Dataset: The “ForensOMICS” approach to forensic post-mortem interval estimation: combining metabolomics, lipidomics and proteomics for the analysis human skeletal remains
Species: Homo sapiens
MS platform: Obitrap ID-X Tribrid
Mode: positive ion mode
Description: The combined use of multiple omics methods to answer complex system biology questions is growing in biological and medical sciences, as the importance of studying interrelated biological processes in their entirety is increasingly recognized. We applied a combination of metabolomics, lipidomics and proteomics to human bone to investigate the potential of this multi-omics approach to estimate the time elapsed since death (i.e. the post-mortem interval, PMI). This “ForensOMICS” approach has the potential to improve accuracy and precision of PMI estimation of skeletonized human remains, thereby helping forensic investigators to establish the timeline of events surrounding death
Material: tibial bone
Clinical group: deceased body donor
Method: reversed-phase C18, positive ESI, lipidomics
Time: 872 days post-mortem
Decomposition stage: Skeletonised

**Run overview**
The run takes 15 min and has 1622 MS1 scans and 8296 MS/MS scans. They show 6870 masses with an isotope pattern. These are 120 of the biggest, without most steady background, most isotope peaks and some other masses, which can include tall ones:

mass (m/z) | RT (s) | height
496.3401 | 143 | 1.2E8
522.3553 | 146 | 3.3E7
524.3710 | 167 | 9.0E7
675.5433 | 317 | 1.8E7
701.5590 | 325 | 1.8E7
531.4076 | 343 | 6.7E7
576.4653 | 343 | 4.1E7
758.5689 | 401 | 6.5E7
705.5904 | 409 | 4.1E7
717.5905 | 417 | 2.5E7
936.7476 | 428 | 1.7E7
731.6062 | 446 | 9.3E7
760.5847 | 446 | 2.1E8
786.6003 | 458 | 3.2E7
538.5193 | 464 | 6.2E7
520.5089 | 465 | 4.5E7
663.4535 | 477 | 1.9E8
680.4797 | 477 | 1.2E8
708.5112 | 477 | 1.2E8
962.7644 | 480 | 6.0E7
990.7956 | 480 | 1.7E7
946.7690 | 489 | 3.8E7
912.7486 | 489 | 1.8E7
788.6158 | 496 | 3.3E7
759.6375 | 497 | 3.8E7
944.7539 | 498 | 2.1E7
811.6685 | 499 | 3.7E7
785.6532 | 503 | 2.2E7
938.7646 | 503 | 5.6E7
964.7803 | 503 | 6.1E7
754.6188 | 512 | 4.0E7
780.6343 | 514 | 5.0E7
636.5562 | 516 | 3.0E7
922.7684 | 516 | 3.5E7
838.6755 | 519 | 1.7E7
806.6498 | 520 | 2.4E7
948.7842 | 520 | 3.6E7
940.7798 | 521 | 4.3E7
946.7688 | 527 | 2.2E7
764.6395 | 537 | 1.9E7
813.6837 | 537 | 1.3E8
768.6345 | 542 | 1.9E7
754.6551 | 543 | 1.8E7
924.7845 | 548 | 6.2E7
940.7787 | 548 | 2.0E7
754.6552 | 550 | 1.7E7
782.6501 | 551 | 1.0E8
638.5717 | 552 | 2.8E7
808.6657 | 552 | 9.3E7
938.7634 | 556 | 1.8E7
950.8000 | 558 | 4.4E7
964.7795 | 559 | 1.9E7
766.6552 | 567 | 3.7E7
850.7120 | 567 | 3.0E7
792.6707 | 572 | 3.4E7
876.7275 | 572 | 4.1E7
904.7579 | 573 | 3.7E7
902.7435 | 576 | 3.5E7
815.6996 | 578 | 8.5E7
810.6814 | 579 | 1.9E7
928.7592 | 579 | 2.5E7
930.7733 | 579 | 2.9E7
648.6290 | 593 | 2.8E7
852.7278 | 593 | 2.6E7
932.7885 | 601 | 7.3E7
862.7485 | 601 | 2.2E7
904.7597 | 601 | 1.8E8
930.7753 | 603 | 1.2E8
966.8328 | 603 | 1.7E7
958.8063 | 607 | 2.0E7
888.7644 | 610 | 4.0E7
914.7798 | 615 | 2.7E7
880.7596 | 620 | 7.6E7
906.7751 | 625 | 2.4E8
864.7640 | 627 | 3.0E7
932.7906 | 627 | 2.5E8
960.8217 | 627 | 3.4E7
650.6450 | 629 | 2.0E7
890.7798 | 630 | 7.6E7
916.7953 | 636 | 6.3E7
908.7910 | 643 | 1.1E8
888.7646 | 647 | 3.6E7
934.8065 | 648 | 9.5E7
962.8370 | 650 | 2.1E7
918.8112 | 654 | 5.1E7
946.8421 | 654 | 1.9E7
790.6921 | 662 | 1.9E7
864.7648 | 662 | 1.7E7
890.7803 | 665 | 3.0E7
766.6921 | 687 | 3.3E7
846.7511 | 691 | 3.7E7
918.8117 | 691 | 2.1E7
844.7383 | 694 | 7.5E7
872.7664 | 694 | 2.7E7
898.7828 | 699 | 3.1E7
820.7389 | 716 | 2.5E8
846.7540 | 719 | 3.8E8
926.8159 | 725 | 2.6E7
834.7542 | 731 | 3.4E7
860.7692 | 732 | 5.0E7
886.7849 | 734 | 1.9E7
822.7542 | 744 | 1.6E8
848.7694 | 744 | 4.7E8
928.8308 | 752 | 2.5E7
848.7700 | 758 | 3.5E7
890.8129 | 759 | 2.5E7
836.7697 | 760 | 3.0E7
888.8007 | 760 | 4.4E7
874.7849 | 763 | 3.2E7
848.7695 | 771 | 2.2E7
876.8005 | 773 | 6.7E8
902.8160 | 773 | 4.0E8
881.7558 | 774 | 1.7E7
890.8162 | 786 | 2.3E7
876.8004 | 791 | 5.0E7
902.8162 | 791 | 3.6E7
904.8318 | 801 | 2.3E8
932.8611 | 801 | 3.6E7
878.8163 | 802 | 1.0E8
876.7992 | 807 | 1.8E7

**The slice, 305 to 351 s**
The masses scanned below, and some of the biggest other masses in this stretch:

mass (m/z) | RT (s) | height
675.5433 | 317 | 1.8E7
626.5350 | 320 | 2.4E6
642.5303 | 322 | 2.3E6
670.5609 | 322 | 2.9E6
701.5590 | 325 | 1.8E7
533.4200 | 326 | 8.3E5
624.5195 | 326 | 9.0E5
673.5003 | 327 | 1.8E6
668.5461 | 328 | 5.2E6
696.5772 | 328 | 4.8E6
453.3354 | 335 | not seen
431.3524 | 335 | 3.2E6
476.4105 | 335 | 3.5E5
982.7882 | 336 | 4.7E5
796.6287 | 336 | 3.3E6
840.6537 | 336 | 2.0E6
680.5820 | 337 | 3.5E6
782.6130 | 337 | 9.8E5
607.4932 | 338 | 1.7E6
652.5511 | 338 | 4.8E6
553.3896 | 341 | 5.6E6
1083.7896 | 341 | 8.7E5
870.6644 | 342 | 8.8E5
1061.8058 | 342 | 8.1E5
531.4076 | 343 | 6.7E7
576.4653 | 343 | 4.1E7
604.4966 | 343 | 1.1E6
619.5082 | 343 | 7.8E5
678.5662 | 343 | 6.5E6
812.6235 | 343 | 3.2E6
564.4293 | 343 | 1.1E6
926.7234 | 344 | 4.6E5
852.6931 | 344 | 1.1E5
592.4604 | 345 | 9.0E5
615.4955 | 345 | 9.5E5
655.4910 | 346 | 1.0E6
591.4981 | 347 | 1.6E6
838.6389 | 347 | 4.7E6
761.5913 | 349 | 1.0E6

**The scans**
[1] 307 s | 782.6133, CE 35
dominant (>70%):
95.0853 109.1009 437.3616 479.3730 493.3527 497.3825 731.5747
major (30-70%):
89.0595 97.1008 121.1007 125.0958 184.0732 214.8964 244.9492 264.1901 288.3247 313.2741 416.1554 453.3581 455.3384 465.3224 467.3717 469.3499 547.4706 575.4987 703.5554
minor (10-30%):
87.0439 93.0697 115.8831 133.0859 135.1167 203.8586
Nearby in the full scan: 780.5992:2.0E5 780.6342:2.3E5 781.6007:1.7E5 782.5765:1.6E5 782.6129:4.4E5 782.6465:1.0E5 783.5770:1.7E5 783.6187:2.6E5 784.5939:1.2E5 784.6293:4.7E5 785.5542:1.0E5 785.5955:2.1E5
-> Low-mass fragments fit 125.0958 C8H13O+, 109.1009 C8H13+, 97.1008 C7H13+, 95.0853 C7H11+, 93.0697 C7H9+, 89.0595 C4H9O2+, 87.0439 C4H7O2+. Possible markers: 89.0595 (polyethylene glycol unit). Formula: undetermined. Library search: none.

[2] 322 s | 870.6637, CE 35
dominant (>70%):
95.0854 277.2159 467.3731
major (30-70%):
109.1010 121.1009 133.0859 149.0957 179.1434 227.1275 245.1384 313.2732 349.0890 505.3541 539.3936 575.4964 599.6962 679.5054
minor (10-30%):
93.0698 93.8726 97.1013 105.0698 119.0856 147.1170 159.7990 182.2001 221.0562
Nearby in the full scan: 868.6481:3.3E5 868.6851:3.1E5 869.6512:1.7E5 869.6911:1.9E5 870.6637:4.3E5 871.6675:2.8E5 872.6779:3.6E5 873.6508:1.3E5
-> Low-mass fragments fit 149.0957 C10H13O+, 147.1170 C11H15+, 119.0856 C9H11+, 109.1010 C8H13+, 105.0698 C8H9+, 97.1013 C7H13+, 95.0854 C7H11+, 93.0698 C7H9+. Formula: undetermined. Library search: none.

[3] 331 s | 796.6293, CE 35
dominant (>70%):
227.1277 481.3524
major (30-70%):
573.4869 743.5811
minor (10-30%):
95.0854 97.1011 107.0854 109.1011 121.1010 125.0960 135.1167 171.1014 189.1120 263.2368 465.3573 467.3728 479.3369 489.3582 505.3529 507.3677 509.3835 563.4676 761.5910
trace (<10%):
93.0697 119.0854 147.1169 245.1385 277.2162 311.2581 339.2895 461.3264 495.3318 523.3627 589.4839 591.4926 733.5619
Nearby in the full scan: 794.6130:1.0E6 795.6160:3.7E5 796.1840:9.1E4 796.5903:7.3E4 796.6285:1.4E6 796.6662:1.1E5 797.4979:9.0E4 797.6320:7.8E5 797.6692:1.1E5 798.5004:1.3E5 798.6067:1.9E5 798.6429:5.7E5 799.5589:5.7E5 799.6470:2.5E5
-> Ion formula probably C46H86NO9+.
Peak formulas, by exact mass:
  93.0697 C7H9+
  95.0854 C7H11+
  97.1011 C7H13+
  107.0854 C8H11+
  109.1011 C8H13+
  119.0854 C9H11+
  125.0960 C8H13O+
  147.1169 C11H15+
  171.1014 C9H15O3+
  189.1120 C9H17O4+
  227.1277 C12H19O4+
  245.1385 C12H21O5+
  263.2368 C18H31O+
  277.2162 C18H29O2+
  311.2581 C19H35O3+
  339.2895 C21H39O3+
  465.3573 C28H49O5+
  467.3728 C28H51O5+
  479.3369 C28H47O6+
  481.3524 C28H49O6+
  495.3318 C28H47O7+
  507.3677 C30H51O6+
  509.3835 C30H53O6+
  523.3627 C30H51O7+
  563.4676 C35H63O5+
  573.4869 C37H65O4+
  589.4839 C37H65O5+
  733.5619 C44H77O8+
  743.5811 C46H79O7+ (loss of 2 H2O + NH3)
  761.5910 C46H81O8+ (loss of H2O + NH3)

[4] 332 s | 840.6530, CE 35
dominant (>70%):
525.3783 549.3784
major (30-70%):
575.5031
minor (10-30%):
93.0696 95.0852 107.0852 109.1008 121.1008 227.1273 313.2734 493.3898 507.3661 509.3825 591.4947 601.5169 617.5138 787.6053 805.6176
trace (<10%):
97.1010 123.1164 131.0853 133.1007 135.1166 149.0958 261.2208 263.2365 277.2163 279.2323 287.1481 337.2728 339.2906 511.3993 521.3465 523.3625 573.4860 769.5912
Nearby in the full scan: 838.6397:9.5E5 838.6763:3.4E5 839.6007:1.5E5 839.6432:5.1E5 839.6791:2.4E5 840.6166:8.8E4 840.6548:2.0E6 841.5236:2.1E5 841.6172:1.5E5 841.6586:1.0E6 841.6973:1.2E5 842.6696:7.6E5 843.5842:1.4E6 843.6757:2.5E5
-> Losses from the precursor: H2O + NH3 to 805.6176. Low-mass fragments fit 149.0958 C10H13O+, 131.0853 C10H11+, 123.1164 C9H15+, 109.1008 C8H13+, 107.0852 C8H11+, 97.1010 C7H13+, 95.0852 C7H11+, 93.0696 C7H9+. Formula: undetermined. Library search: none.

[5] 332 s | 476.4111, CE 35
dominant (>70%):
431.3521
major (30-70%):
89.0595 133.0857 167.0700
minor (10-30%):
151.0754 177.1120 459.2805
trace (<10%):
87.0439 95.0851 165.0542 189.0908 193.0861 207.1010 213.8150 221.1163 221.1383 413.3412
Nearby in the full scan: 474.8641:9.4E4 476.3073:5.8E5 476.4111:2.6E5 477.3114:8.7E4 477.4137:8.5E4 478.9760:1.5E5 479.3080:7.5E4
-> Losses from the precursor: C2H7N to 431.3521. Low-mass fragments fit 151.0754 C9H11O2+, 95.0851 C7H11+, 89.0595 C4H9O2+, 87.0439 C4H7O2+. Possible markers: 89.0595 (polyethylene glycol unit). Formula: undetermined. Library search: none. The spectrum may be mixed.

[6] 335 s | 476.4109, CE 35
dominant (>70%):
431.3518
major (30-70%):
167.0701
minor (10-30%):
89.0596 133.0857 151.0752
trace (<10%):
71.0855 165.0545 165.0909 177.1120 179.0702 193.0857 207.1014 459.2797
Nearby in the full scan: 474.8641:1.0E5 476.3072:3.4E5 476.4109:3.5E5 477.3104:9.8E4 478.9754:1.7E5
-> Losses from the precursor: C2H7N to 431.3518. Low-mass fragments fit 89.0596 C4H9O2+. Possible markers: 89.0596 (polyethylene glycol unit). Formula: undetermined. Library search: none.

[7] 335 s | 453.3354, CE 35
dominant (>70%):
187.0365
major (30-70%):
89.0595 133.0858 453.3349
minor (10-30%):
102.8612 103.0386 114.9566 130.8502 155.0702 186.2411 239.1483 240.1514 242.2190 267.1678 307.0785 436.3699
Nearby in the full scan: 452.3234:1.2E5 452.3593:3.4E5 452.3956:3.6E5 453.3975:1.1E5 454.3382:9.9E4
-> Ion formula probably C28H46NaO3+. This ion alone may not settle the call.
Peak formulas, by exact mass:
  103.0386 C4H7O3+
  155.0702 C8H11O3+
  187.0365 C9H8NaO3+
  240.1514 C17H20O+•
  453.3349 precursor

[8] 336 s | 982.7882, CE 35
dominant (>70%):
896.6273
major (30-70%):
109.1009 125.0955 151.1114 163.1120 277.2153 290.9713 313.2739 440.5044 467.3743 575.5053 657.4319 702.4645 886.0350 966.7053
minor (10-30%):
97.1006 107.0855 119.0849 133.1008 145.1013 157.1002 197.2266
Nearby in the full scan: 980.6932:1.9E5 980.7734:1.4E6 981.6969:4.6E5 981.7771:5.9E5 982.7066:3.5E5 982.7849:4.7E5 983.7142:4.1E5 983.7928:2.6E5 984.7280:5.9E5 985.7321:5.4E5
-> Low-mass fragments fit 163.1120 C11H15O+, 157.1002 C12H13+, 151.1114 C10H15O+, 145.1013 C11H13+, 119.0849 C9H11+, 109.1009 C8H13+, 107.0855 C8H11+, 97.1006 C7H13+. Formula: undetermined. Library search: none.

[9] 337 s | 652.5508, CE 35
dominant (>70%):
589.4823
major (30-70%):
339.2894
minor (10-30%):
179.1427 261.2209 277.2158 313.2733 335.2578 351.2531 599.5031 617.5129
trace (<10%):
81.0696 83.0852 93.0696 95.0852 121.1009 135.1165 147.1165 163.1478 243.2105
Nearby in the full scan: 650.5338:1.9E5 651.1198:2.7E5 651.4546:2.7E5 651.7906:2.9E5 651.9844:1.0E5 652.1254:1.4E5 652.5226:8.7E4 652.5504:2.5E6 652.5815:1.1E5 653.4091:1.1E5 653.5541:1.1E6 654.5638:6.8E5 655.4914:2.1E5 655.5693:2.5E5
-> Likely formula C39H70O6 ([M+NH4]+, ion C39H74NO6+). Likely class: Glycerolipids.
Peak formulas, by exact mass:
  81.0696 C6H9+
  83.0852 C6H11+
  93.0696 C7H9+
  95.0852 C7H11+
  147.1165 C11H15+
  163.1478 C12H19+
  179.1427 C12H19O+
  243.2105 C18H27+
  261.2209 C18H29O+
  277.2158 C18H29O2+
  313.2733 C19H37O3+
  335.2578 C21H35O3+
  339.2894 C21H39O3+
  351.2531 C21H35O4+
  589.4823 C37H65O5+
  599.5031 C39H67O4+ (loss of 2 H2O + NH3)
  617.5129 C39H69O5+ (loss of H2O + NH3)

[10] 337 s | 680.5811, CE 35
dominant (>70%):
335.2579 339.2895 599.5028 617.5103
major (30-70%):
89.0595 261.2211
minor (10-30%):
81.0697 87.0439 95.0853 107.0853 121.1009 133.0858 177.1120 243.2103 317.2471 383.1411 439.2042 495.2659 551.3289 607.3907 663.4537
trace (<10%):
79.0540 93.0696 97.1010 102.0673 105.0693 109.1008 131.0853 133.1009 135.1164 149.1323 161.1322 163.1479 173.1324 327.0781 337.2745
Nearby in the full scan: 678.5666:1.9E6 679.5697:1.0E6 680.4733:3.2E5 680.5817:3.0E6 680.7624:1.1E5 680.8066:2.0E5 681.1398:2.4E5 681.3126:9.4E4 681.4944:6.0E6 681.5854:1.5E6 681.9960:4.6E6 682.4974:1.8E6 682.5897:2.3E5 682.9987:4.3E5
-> Likely formula C41H74O6 ([M+NH4]+, ion C41H78NO6+).
Peak formulas, by exact mass:
  79.0540 C6H7+
  81.0697 C6H9+
  87.0439 C4H7O2+
  93.0696 C7H9+
  95.0853 C7H11+
  97.1010 C7H13+
  105.0693 C8H9+
  107.0853 C8H11+
  109.1008 C8H13+
  131.0853 C10H11+
  149.1323 C11H17+
  161.1322 C12H17+
  163.1479 C12H19+
  173.1324 C13H17+
  243.2103 C18H27+
  261.2211 C18H29O+
  317.2471 C21H33O2+
  335.2579 C21H35O3+
  337.2745 C21H37O3+
  339.2895 C21H39O3+
  599.5028 C39H67O4+
  617.5103 C39H69O5+

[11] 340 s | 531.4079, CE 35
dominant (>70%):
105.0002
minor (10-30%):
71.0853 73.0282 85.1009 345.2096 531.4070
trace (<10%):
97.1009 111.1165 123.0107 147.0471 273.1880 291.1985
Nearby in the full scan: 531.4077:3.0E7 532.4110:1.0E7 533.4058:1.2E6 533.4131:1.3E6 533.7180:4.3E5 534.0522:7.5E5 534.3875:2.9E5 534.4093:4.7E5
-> Composition C30H59O5S+; not identified further.
Peak formulas, by exact mass:
  71.0853 C5H11+
  73.0282 C3H5O2+
  85.1009 C6H13+
  97.1009 C7H13+
  105.0002 C3H5O2S+
  111.1165 C8H15+
  123.0107 C3H7O3S+
  147.0471 C6H11O2S+
  273.1880 C15H29O2S+
  291.1985 C15H31O3S+
  345.2096 C18H33O4S+
  531.4070 precursor

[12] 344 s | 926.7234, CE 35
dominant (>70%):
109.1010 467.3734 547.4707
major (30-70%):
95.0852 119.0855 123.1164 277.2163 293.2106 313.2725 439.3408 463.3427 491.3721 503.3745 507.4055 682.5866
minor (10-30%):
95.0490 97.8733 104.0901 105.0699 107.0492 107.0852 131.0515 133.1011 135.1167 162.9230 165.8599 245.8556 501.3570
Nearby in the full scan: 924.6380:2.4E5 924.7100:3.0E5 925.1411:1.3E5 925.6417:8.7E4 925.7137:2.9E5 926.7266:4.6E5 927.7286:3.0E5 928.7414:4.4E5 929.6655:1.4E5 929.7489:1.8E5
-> Ion formula probably C60H96NO6+.
Peak formulas, by exact mass:
  95.0490 C6H7O+
  95.0852 C7H11+
  105.0699 C8H9+
  107.0492 C7H7O+
  107.0852 C8H11+
  109.1010 C8H13+
  119.0855 C9H11+
  123.1164 C9H15+
  277.2163 C18H29O2+
  293.2106 C18H29O3+
  313.2725 C19H37O3+
  439.3408 C26H47O5+
  463.3427 C28H47O5+
  467.3734 C28H51O5+
  491.3721 C30H51O5+
  501.3570 C31H49O5+
  547.4707 C35H63O4+
  682.5866 C45H78O4+•

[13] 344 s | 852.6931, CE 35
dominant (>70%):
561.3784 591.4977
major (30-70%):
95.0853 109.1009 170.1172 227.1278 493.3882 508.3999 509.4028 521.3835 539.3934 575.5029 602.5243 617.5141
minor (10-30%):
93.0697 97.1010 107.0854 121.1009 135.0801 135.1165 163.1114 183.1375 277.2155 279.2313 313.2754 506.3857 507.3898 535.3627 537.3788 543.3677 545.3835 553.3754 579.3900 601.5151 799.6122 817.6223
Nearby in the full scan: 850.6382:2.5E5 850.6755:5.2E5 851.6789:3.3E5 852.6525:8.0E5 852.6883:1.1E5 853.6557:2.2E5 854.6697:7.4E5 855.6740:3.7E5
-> Low-mass fragments fit 170.1172 C9H16NO2+, 163.1114 C11H15O+, 135.0801 C9H11O+, 109.1009 C8H13+, 107.0854 C8H11+, 97.1010 C7H13+, 95.0853 C7H11+, 93.0697 C7H9+. Formula: undetermined. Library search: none. The spectrum may be mixed.

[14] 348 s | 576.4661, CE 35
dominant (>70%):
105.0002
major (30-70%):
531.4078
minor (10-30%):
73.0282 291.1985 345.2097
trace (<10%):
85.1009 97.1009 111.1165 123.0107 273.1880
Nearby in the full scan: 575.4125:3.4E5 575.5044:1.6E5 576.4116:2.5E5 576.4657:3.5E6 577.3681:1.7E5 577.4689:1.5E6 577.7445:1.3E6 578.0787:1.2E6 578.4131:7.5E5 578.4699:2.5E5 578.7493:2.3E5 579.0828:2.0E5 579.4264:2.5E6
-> Likely formula C32H62O5S ([M+NH4]+, ion C32H66NO5S+). Likely class: Carboxylic acids and derivatives.
Peak formulas, by exact mass:
  73.0282 C3H5O2+
  85.1009 C6H13+
  97.1009 C7H13+
  105.0002 C3H5O2S+
  111.1165 C8H15+
  123.0107 C3H7O3S+
  273.1880 C15H29O2S+
  291.1985 C15H31O3S+
  531.4078 C30H59O5S+ (loss of C2H7N)

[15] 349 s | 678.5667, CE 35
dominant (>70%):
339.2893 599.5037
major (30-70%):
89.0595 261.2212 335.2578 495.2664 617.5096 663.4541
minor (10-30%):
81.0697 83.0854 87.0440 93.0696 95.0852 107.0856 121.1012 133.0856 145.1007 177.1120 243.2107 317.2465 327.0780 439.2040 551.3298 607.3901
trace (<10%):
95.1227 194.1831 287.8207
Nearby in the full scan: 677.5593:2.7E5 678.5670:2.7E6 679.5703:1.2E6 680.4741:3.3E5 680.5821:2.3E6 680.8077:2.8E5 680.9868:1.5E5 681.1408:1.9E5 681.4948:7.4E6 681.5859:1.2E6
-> Likely formula C41H72O6 ([M+NH4]+, ion C41H76NO6+). Likely class: Glycerolipids.
Peak formulas, by exact mass:
  81.0697 C6H9+
  83.0854 C6H11+
  87.0440 C4H7O2+
  93.0696 C7H9+
  95.0852 C7H11+
  107.0856 C8H11+
  145.1007 C11H13+
  243.2107 C18H27+
  261.2212 C18H29O+
  317.2465 C21H33O2+
  335.2578 C21H35O3+
  339.2893 C21H39O3+
  599.5037 C39H67O4+

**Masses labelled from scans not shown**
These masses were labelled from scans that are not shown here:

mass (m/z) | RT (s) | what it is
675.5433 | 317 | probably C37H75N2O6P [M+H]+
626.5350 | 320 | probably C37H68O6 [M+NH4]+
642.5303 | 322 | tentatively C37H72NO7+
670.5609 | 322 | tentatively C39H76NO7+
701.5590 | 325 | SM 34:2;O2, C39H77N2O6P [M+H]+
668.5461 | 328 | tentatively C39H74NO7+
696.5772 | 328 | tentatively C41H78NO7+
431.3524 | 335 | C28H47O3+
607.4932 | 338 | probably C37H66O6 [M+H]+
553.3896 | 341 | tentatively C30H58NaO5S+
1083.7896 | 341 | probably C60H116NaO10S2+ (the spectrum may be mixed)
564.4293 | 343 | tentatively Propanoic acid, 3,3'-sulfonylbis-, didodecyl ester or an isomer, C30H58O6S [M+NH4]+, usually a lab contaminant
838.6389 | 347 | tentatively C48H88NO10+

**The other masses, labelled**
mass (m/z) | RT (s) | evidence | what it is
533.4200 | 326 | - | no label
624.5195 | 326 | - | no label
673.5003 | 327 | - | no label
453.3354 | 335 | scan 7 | tentatively C28H46NaO3+ (not in the survey scan, so doubtful)
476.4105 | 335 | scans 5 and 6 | no label
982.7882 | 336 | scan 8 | no label
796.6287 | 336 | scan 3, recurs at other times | tentatively C46H86NO9+ (perhaps background, or a peak's tail)
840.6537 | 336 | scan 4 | no label
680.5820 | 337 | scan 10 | probably C41H74O6 [M+NH4]+
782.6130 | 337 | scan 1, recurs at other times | no label (perhaps background, or a peak's tail)
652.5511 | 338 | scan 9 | probably C39H70O6 [M+NH4]+
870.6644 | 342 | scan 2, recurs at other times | no label (perhaps background, or a peak's tail)
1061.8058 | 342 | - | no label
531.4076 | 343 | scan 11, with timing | C30H59O5S+, probably an in-source fragment of the molecule that gives 576.4653 (C32H62O5S)
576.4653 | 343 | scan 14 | probably C32H62O5S [M+NH4]+
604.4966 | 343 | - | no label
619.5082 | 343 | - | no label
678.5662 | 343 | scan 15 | probably C41H72O6 [M+NH4]+
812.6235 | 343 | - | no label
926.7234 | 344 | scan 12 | tentatively C60H96NO6+
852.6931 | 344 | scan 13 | no label
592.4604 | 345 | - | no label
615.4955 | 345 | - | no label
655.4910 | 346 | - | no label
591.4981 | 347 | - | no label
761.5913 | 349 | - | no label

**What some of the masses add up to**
- At 343 s, 2 masses probably come from one molecule, C32H62O5S: 576.4653 [M+NH4]+ and 531.4076 fragment.